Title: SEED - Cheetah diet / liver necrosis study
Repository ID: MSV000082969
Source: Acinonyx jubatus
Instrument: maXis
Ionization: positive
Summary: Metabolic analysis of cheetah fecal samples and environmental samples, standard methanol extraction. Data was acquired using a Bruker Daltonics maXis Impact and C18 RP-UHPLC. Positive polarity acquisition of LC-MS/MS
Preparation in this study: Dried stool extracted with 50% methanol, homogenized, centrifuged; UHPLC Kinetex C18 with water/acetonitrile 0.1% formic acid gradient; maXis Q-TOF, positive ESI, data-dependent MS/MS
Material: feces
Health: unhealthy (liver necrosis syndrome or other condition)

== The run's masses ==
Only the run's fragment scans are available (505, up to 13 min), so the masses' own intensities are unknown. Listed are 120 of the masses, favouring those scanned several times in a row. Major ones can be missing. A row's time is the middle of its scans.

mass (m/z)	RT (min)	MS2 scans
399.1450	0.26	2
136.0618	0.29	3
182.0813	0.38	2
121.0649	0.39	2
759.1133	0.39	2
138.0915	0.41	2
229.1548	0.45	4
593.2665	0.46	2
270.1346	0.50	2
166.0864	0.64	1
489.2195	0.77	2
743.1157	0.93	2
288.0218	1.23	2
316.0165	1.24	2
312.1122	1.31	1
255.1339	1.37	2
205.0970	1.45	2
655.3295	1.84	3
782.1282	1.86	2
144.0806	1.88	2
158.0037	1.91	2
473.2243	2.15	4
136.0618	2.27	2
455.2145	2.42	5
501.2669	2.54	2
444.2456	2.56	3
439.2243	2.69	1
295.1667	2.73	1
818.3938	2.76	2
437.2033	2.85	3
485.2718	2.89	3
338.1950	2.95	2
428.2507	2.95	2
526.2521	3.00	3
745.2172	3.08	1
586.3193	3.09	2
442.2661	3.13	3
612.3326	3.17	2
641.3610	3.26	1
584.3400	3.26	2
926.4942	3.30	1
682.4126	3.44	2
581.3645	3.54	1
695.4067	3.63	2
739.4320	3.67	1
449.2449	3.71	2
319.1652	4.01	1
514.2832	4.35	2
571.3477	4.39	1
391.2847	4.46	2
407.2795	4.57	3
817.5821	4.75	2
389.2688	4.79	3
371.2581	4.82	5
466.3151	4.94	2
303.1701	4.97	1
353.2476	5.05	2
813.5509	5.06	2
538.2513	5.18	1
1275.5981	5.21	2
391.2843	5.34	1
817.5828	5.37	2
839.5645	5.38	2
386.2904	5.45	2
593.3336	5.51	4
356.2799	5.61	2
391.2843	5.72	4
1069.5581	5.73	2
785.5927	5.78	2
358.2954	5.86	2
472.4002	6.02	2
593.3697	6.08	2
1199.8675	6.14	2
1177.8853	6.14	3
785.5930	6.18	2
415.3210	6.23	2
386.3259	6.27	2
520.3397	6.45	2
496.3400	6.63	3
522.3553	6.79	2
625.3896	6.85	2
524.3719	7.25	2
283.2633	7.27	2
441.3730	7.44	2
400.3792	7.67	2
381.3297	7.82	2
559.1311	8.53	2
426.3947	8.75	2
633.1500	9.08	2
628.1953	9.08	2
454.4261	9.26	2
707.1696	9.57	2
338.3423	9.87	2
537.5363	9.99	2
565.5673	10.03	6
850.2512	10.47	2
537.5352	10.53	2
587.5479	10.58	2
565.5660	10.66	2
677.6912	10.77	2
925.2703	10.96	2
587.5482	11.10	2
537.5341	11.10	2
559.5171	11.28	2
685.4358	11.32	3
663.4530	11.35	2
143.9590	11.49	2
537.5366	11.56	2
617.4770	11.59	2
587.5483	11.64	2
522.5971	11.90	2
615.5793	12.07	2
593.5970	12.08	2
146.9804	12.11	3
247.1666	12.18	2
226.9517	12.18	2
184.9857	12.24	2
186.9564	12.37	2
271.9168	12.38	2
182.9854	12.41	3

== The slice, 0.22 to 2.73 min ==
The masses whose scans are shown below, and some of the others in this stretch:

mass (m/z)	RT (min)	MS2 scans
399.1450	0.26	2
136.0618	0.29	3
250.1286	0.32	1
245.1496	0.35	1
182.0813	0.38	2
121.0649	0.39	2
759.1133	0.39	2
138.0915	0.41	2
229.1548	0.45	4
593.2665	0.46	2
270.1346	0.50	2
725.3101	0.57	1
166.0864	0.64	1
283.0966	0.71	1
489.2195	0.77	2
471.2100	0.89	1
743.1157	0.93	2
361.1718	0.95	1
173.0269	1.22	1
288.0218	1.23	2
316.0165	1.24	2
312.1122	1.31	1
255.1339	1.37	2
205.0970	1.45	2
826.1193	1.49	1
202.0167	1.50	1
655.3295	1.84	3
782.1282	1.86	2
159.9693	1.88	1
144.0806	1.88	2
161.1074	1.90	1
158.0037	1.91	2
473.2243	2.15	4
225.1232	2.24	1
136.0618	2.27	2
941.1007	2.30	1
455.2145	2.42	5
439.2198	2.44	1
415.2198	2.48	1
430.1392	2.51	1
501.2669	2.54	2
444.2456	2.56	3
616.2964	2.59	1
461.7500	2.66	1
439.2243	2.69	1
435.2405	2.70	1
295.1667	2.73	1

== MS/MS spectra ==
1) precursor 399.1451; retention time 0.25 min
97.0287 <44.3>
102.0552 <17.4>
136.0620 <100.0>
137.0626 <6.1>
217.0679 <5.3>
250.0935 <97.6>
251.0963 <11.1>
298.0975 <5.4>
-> S-adenosyl-L-methionine, C15H22N6O5S, [M+H]+, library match (level 2). SMILES C[S+](CCC(N)C(=O)[O-])CC1OC(n2cnc3c(N)ncnc32)C(O)C1O.
Peaks: 298.0975: C11H16N5O3S+; 250.0935: C10H12N5O3+ (piece *CC1OC(n2cnc3c(N)ncnc32)C(O)C1O); 136.0620: C5H6N5+ protonated adenine; 102.0552: C4H8NO2+; 97.0287: C5H5O2+

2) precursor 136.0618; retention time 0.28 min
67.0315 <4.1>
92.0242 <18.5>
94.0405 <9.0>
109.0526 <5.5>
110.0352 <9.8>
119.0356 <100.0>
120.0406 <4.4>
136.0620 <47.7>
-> Composition C5H6N5+; not identified further. May be an in-source fragment.
Peaks: 136.0620: precursor; 119.0356: C5H3N4+ (NH3 lost); 94.0405: C4H4N3+ (CH2N2 lost); 92.0242: C4H2N3+ (CH4N2 lost)

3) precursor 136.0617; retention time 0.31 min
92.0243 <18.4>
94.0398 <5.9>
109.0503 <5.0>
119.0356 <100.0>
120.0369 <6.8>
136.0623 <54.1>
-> Neutral formula C5H5N5 ([M+H]+); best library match Adenine, SMILES Nc1ncnc2[nH]cnc12. Compound class: Organoheterocyclic compounds / Imidazopyrimidines.
Peaks: 136.0623: precursor; 119.0356: C5H3N4+ (NH3 lost); 109.0503: C4H5N4+ (HCN lost); 94.0398: C4H4N3+ (CH2N2 lost); 92.0243: C4H2N3+ (CH4N2 lost)

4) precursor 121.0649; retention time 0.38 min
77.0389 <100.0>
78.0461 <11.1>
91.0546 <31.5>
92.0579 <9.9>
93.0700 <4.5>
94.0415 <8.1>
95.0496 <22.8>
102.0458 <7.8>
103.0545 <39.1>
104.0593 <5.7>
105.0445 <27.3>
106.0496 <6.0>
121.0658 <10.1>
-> Composition C8H9O+; not identified further.
Peaks: 121.0658: precursor; 103.0545: C8H7+ (H2O lost); 95.0496: C6H7O+ (C2H2 lost); 93.0700: C7H9+ (CO lost); 91.0546: C7H7+ (CH2O lost); 78.0461: C6H6+•; 77.0389: C6H5+ (C2H4O lost)

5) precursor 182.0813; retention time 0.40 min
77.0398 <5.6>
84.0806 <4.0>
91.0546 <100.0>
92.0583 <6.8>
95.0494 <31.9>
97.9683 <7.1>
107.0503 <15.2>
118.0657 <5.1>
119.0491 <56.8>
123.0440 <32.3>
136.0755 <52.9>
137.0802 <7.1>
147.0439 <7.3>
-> [M+H]+ of Tyrosine (C9H11NO3); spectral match. NC(Cc1ccc(O)cc1)C(=O)O. Class: Carboxylic acids and derivatives.
Peaks: 147.0439: C9H7O2+ (H2O + NH3 lost); 136.0755: C8H10NO+ tyrosine immonium; 123.0440: C7H7O2+ (C2H5NO lost); 119.0491: C8H7O+ (CH5NO2 lost); 118.0657: C8H8N+ (CH2O2 + H2O lost); 95.0494: C6H7O+ (piece *c1ccc(O)cc1); 91.0546: C7H7+ benzyl/tropylium

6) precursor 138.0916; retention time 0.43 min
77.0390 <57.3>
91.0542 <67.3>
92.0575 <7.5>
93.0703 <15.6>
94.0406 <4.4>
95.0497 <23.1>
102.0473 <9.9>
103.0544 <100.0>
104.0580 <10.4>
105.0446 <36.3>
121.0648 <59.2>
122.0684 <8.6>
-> Formula C8H11NO, ion [M+H]+. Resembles Tyramine (NCCc1ccc(O)cc1) but not peak for peak; possibly an isomer. Alternative with the same formula: m-Tyramine (NCCc1cccc(O)c1). Class: Benzene and substituted derivatives.
Peaks: 121.0648: C8H9O+ (NH3 lost); 103.0544: C8H7+ (H2O + NH3 lost); 95.0497: C6H7O+ (C2H5N lost); 93.0703: C7H9+ (CH3NO lost); 91.0542: C7H7+ (CH5NO lost); 77.0390: C6H5+ (C2H7NO lost)

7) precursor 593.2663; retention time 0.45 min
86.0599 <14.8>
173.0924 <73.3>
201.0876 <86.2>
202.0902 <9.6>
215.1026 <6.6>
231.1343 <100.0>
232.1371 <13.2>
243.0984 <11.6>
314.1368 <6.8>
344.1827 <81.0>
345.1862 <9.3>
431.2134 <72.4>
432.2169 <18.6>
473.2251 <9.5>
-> Ion C24H41N4O13+, likely [M+H]+ of C24H40N4O13; structure open. Class: Carboxylic acids and derivatives.
Peaks: 344.1827: C15H26N3O6+; 243.0984: C10H15N2O5+; 231.1343: C10H19N2O4+; 215.1026: C9H15N2O4+; 201.0876: C8H13N2O4+; 173.0924: C7H13N2O3+; 86.0599: C4H8NO+
Possible structures for C24H40N4O13 [M+H]+ (probability): 0.14 CC(C)C(NC(=O)C1CC(O)CN1C(=O)C1CC(O)CN1C(=O)C(N)COC1OC(CO)C(O)C(O)C1O)C(=O)O (in silico); 0.86 not listed

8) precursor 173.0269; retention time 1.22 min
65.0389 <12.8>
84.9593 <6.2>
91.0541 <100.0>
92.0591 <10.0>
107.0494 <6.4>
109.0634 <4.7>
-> [M+H]+ of p-Toluenesulfonic acid (C7H8O3S); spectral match. c1(S(=O)(=O)O)ccc(C)cc1. (Benzenoids > Benzene and substituted derivatives).
Peaks: 107.0494: C7H7O+ (H2O2S lost); 91.0541: C7H7+ (piece *c1ccc(C)cc1); 65.0389: C5H5+

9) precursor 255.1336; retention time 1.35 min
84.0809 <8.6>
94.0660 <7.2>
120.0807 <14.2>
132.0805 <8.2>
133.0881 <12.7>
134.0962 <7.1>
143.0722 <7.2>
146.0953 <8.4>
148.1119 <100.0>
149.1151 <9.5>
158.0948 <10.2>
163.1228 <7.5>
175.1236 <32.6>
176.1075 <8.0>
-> Ion C12H19N2O4+, likely [M+H]+ of C12H18N2O4; structure open.
Peaks: 176.1075: C11H14NO+ (CH5NO3 lost); 175.1236: C11H15N2+ (CH4O4 lost); 163.1228: C10H15N2+ (C2H4O4 lost); 148.1119: C10H14N+; 134.0962: C9H12N+; 133.0881: C9H11N+•; 132.0805: C9H10N+; 120.0807: C8H10N+; 94.0660: C6H8N+; 84.0809: C5H10N+

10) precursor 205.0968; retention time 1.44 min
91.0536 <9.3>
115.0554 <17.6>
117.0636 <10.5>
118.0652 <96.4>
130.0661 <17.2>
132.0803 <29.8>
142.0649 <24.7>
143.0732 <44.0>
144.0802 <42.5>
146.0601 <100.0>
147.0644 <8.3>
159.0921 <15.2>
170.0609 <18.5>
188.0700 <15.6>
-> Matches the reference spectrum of Tryptophan. Formula C11H12N2O2, ion [M+H]+, structure NC(Cc1c[nH]c2ccccc12)C(=O)O. (Organoheterocyclic compounds / Indoles and derivatives).
Peaks: 188.0700: C11H10NO2+ (NH3 lost); 170.0609: C11H8NO+ (H2O + NH3 lost); 159.0921: C10H11N2+ tryptophan immonium; 146.0601: C9H8NO+ (C2H5NO lost); 144.0802: C10H10N+ (CH3NO2 lost); 143.0732: C10H9N+•; 142.0649: C10H8N+ (CH5NO2 lost); 132.0803: C9H10N+ (piece *Cc1c[nH]c2ccccc12); 130.0661: C9H8N+ indolylmethyl (quinolinium); 118.0652: C8H8N+ (piece *c1c[nH]c2ccccc12); 91.0536: C7H7+

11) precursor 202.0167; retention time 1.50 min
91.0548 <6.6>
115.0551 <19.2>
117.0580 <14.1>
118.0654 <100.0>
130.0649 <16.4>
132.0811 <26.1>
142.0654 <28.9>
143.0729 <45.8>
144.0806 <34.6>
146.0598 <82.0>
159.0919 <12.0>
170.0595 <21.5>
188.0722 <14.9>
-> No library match. No confident formula.

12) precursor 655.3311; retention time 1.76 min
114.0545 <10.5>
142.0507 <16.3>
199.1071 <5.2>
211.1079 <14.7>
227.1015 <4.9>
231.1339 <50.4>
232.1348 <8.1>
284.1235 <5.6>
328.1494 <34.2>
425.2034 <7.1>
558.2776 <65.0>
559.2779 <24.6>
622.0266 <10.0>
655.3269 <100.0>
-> Ion C29H47N6O11+, likely [M+H]+ of C29H46N6O11; structure open.
Peaks: 655.3269: precursor; 559.2779: C28H39N4O8+; 558.2776: C24H40N5O10+ (C5H7NO lost); 284.1235: C12H18N3O5+; 231.1339: C10H19N2O4+; 211.1079: C10H15N2O3+; 199.1071: C9H15N2O3+; 142.0507: C6H8NO3+; 114.0545: C5H8NO2+
Possible structures for C29H46N6O11 [M+H]+ (probability): 0.16 CC(C)C(NC(=O)C1CC(O)CN1C(=O)C(NC(=O)C1CC(O)CN1C(=O)C1CC(O)CN1C(=O)C1CCCN1)C(C)O)C(=O)O (in silico); 0.84 not listed

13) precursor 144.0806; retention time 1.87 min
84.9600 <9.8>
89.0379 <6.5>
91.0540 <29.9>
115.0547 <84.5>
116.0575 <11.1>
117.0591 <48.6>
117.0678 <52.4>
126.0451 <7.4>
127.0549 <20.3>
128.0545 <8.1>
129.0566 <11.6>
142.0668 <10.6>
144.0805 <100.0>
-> Composition C10H10N+; not identified further. A better scan would help confirm this.
Peaks: 144.0805: precursor; 129.0566: C9H7N+•; 127.0549: C10H7+ (NH3 lost); 115.0547: C9H7+ (CH3N lost); 91.0540: C7H7+ (C3H3N lost); 89.0379: C7H5+ (C3H5N lost)

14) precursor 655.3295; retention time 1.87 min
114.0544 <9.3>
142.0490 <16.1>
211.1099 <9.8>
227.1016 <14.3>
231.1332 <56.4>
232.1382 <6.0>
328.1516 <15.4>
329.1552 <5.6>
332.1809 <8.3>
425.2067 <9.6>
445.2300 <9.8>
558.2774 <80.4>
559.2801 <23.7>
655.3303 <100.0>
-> Ion C29H47N6O11+, likely [M+H]+ of C29H46N6O11; structure open. Class: Carboxylic acids and derivatives.
Peaks: 655.3303: precursor; 558.2774: C24H40N5O10+ (C5H7NO lost); 445.2300: C19H33N4O8+; 328.1516: C14H22N3O6+; 227.1016: C8H13N5O3+•; 211.1099: C13H13N3+•; 142.0490: C4H6N4O2+•; 114.0544: C5H8NO2+
Possible structures for C29H46N6O11 [M+H]+ (probability): 0.16 CC(C)C(NC(=O)C1CC(O)CN1C(=O)C(NC(=O)C1CC(O)CN1C(=O)C1CC(O)CN1C(=O)C1CCCN1)C(C)O)C(=O)O (in silico); 0.84 not listed

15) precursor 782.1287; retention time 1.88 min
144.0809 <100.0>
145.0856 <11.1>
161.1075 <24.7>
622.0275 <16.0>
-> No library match. No confident formula. Low-mass fragments fit 161.1075 C10H13N2+, 144.0809 C10H10N+.

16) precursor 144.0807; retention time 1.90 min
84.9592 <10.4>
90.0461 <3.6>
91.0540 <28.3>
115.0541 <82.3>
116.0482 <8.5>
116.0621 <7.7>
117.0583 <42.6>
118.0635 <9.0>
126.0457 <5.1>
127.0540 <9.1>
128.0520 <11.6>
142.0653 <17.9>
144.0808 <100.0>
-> Composition C10H10N+; not identified further.
Peaks: 144.0808: precursor; 127.0540: C10H7+ (NH3 lost); 117.0583: C8H7N+•; 115.0541: C9H7+ (CH3N lost); 91.0540: C7H7+ (C3H3N lost)

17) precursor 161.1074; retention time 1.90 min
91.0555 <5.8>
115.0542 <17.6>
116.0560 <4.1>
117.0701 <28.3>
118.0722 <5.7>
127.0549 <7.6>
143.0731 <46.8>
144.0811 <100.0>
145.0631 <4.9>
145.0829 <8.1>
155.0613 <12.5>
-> Likely Tryptamine, NCCc1c[nH]c2ccccc12 (C10H12N2, [M+H]+).
Peaks: 144.0811: C10H10N+ (NH3 lost); 143.0731: C10H9N+•; 117.0701: C9H9+ (CH4N2 lost); 115.0542: C9H7+ (CH6N2 lost)
Possible structures for C10H12N2 [M+H]+ (probability): 0.83 Tryptamine, NCCc1c[nH]c2ccccc12; 0.17 not listed

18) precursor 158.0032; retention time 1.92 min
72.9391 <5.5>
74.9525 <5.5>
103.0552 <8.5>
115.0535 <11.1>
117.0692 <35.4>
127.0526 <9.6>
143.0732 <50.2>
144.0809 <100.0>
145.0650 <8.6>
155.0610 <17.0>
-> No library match. No confident formula.

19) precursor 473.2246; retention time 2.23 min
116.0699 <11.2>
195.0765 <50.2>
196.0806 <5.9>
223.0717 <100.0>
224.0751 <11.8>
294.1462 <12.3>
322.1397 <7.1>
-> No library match. Ranked ion formulas (unconfirmed): C20H33N4O9+ 0.11.

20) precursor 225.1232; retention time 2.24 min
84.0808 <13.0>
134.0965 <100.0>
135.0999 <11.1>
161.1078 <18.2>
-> Ion formula probably C11H17N2O3+.
Peaks: 161.1078: C10H13N2+ (CH2O2 + H2O lost); 134.0965: C9H12N+ (C2H5NO3 lost); 84.0808: C5H10N+

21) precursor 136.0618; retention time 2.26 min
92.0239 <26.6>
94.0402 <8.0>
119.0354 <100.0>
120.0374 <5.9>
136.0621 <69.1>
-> Neutral formula C5H5N5 ([M+H]+); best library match Adenine, SMILES Nc1ncnc2[nH]cnc12. Belongs to Organoheterocyclic compounds / Imidazopyrimidines.
Peaks: 136.0621: precursor; 119.0354: C5H3N4+ (NH3 lost); 94.0402: C4H4N3+ (CH2N2 lost); 92.0239: C4H2N3+ (CH4N2 lost)

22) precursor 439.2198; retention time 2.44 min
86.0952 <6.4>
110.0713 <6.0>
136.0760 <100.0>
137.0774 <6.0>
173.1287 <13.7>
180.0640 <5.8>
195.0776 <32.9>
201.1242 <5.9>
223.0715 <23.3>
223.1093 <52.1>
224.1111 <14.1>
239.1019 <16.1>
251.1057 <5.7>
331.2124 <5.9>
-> Ion C20H31N4O7+, likely [M+H]+ of C20H30N4O7; structure open. Class: Polypeptides.
Peaks: 223.0715: C10H11N2O4+; 201.1242: C9H17N2O3+; 173.1287: C8H17N2O2+; 136.0760: C8H10NO+; 110.0713: C5H8N3+
Possible structures for C20H30N4O7 [M+H]+ (probability): 0.11 CC(C)CC(N)C(=O)NC(CO)C(=O)NC(Cc1ccc(O)cc1)C(=O)NCC(=O)O (in silico); 0.06 CCC(C)C(N)C(=O)NC(CO)C(=O)NC(Cc1ccc(O)cc1)C(=O)NCC(=O)O (in silico); 0.83 not listed

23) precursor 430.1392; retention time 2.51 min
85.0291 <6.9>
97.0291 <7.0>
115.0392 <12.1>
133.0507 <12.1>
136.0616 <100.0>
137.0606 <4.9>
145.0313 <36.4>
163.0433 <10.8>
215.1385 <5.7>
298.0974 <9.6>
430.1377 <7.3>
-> Ion C16H24N5O7S+, likely [M+H]+ of C16H23N5O7S; structure open. Class: 5'-deoxyribonucleosides.
Peaks: 430.1377: precursor; 298.0974: C11H16N5O3S+; 215.1385: C10H19N2O3+; 163.0433: C6H11O3S+; 145.0313: C6H9O2S+; 137.0606: C8H9O2+; 136.0616: C5H6N5+; 133.0507: C6H5N4+; 115.0392: C5H7O3+; 97.0291: C5H5O2+; 85.0291: C4H5O2+
Possible structures for C16H23N5O7S [M+H]+ (probability): 0.20 CSCC1OC(n2cnc3c(NC4OC(CO)C(O)C4O)ncnc32)C(O)C1O (in silico); 0.80 not listed

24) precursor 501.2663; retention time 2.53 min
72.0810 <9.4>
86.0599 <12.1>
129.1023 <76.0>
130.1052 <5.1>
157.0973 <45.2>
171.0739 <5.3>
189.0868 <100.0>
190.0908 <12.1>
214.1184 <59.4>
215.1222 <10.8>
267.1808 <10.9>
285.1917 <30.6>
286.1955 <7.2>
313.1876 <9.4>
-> Ion C21H37N6O8+, likely [M+H]+ of C21H36N6O8; structure open. Class: Carboxylic acids and derivatives.
Peaks: 313.1876: C14H25N4O4+; 285.1917: C13H25N4O3+; 214.1184: C9H16N3O3+; 189.0868: C7H13N2O4+; 157.0973: C7H13N2O2+; 129.1023: C6H13N2O+; 86.0599: C4H8NO+; 72.0810: C4H10N+
Possible structures for C21H36N6O8 [M+H]+ (probability): 0.14 CC(C)C(NC(=O)CN)C(=O)NCC(=O)NC(C(=O)N1CC(O)CC1C(=O)NCC(=O)O)C(C)C (in silico); 0.86 not listed

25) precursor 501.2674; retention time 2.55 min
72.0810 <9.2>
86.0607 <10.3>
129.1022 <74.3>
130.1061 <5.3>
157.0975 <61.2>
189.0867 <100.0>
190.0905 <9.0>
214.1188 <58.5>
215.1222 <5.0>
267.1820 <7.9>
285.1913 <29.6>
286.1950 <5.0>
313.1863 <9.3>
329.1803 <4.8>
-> Ion C21H37N6O8+, likely [M+H]+ of C21H36N6O8; structure open. Class: Carboxylic acids and derivatives.
Peaks: 285.1913: C13H25N4O3+; 267.1820: C13H23N4O2+; 214.1188: C9H16N3O3+; 189.0867: C7H13N2O4+; 157.0975: C7H13N2O2+; 129.1022: C6H13N2O+; 86.0607: C4H8NO+; 72.0810: C4H10N+
Possible structures for C21H36N6O8 [M+H]+ (probability): 0.14 CC(C)C(NC(=O)CN)C(=O)NCC(=O)NC(C(=O)N1CC(O)CC1C(=O)NCC(=O)O)C(C)C (in silico); 0.86 not listed

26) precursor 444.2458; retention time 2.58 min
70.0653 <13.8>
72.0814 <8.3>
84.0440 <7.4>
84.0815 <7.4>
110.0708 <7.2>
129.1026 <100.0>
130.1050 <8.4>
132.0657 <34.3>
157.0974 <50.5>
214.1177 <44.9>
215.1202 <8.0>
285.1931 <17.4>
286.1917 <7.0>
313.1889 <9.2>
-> Ion C19H34N5O7+, likely [M+H]+ of C19H33N5O7; structure open. Class: Carboxylic acids and derivatives.
Peaks: 286.1917: C17H24N3O+; 285.1931: C13H25N4O3+; 157.0974: C7H13N2O2+; 132.0657: C5H10NO3+; 129.1026: C6H13N2O+; 110.0708: C5H8N3+; 84.0815: C5H10N+; 84.0440: C4H6NO+; 72.0814: C4H10N+; 70.0653: C4H8N+
Possible structures for C19H33N5O7 [M+H]+ (probability): 0.18 CC(C)C(NC(=O)CN)C(=O)NCC(=O)NC(C(=O)N1CC(O)CC1C(=O)O)C(C)C (in silico); 0.82 not listed

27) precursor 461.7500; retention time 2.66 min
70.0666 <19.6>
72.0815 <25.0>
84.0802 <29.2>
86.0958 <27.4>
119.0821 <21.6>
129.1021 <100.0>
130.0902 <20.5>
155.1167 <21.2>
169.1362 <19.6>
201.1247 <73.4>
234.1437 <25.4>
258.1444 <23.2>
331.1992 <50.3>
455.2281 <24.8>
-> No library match. No confident formula. Low-mass fragments fit 129.1021 C6H13N2O+, 119.0821 C4H11N2O2+, 84.0802 C5H10N+, 72.0815 C4H10N+. Commonly read as 84.0802 (lysine or pipecolate immonium), though other structures fit.

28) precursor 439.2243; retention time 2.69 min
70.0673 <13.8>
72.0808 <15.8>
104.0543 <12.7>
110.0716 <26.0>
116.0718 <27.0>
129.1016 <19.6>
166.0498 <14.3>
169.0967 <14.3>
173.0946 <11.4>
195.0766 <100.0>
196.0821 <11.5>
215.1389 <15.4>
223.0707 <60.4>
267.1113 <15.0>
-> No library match. No confident formula. Low-mass fragments fit 110.0716 C5H8N3+, 72.0808 C4H10N+. Commonly read as 110.0716 (histidine immonium), though other structures fit.

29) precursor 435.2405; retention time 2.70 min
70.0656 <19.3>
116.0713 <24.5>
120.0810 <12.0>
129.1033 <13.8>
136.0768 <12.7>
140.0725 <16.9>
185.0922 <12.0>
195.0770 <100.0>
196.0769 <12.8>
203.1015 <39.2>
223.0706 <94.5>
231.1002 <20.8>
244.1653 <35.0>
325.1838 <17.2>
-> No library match. No confident formula. Low-mass fragments fit 120.0810 C8H10N+, 116.0713 C5H10NO2+, 70.0656 C4H8N+. Commonly read as 70.0656 (proline immonium), though other structures fit.

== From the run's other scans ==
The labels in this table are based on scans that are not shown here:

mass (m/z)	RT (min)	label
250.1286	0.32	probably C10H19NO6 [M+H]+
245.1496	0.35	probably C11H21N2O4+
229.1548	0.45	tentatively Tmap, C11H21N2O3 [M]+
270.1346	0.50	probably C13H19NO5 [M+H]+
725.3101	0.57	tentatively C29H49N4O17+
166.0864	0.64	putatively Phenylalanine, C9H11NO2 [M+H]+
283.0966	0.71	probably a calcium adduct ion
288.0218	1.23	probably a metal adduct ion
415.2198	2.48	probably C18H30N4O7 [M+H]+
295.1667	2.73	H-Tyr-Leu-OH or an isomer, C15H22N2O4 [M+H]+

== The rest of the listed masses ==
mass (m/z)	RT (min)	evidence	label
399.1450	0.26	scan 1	putatively S-adenosyl-L-methionine, C15H22N6O5S [M+H]+
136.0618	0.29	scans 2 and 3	putatively Adenine, C5H5N5 [M+H]+
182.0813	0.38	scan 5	putatively Tyrosine, C9H11NO3 [M+H]+
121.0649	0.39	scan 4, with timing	probably [M+H-NH3]+ of the molecule that gives 138.0915 (tentatively Tyramine or an isomer)
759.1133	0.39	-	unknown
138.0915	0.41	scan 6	tentatively Tyramine or an isomer, C8H11NO [M+H]+
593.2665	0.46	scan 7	probably C24H40N4O13 [M+H]+
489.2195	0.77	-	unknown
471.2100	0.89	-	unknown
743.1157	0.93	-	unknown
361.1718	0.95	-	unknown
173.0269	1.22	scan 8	putatively p-Toluenesulfonic acid, C7H8O3S [M+H]+, usually a lab contaminant
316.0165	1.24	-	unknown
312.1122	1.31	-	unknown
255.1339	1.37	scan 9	probably C12H18N2O4 [M+H]+
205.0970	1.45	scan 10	putatively Tryptophan, C11H12N2O2 [M+H]+
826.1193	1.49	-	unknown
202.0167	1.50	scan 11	unknown
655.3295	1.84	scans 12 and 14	probably C29H46N6O11 [M+H]+
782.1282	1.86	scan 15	unknown
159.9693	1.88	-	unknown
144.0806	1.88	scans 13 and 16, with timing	probably [M+H-NH3]+ of the molecule that gives 161.1074 (likely Tryptamine)
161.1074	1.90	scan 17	likely Tryptamine, C10H12N2 [M+H]+
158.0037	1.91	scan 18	unknown
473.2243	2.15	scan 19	unknown
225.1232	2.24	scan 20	tentatively C11H17N2O3+
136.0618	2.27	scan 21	putatively Adenine, C5H5N5 [M+H]+
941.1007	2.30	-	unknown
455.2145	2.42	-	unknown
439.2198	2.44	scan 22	probably C20H30N4O7 [M+H]+
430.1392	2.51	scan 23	probably C16H23N5O7S [M+H]+
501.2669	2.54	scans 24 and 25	probably C21H36N6O8 [M+H]+
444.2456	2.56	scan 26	probably C19H33N5O7 [M+H]+
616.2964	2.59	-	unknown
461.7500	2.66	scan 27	unknown
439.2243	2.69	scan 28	unknown
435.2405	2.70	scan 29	unknown

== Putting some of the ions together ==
- At 0.41 min, 2 masses probably come from one molecule, tentatively Tyramine or an isomer (C8H11NO): 138.0915 [M+H]+ and 121.0649 [M+H-NH3]+.
- At 1.90 min, 2 masses probably come from one molecule, likely Tryptamine (C10H12N2): 161.1074 [M+H]+ and 144.0806 [M+H-NH3]+.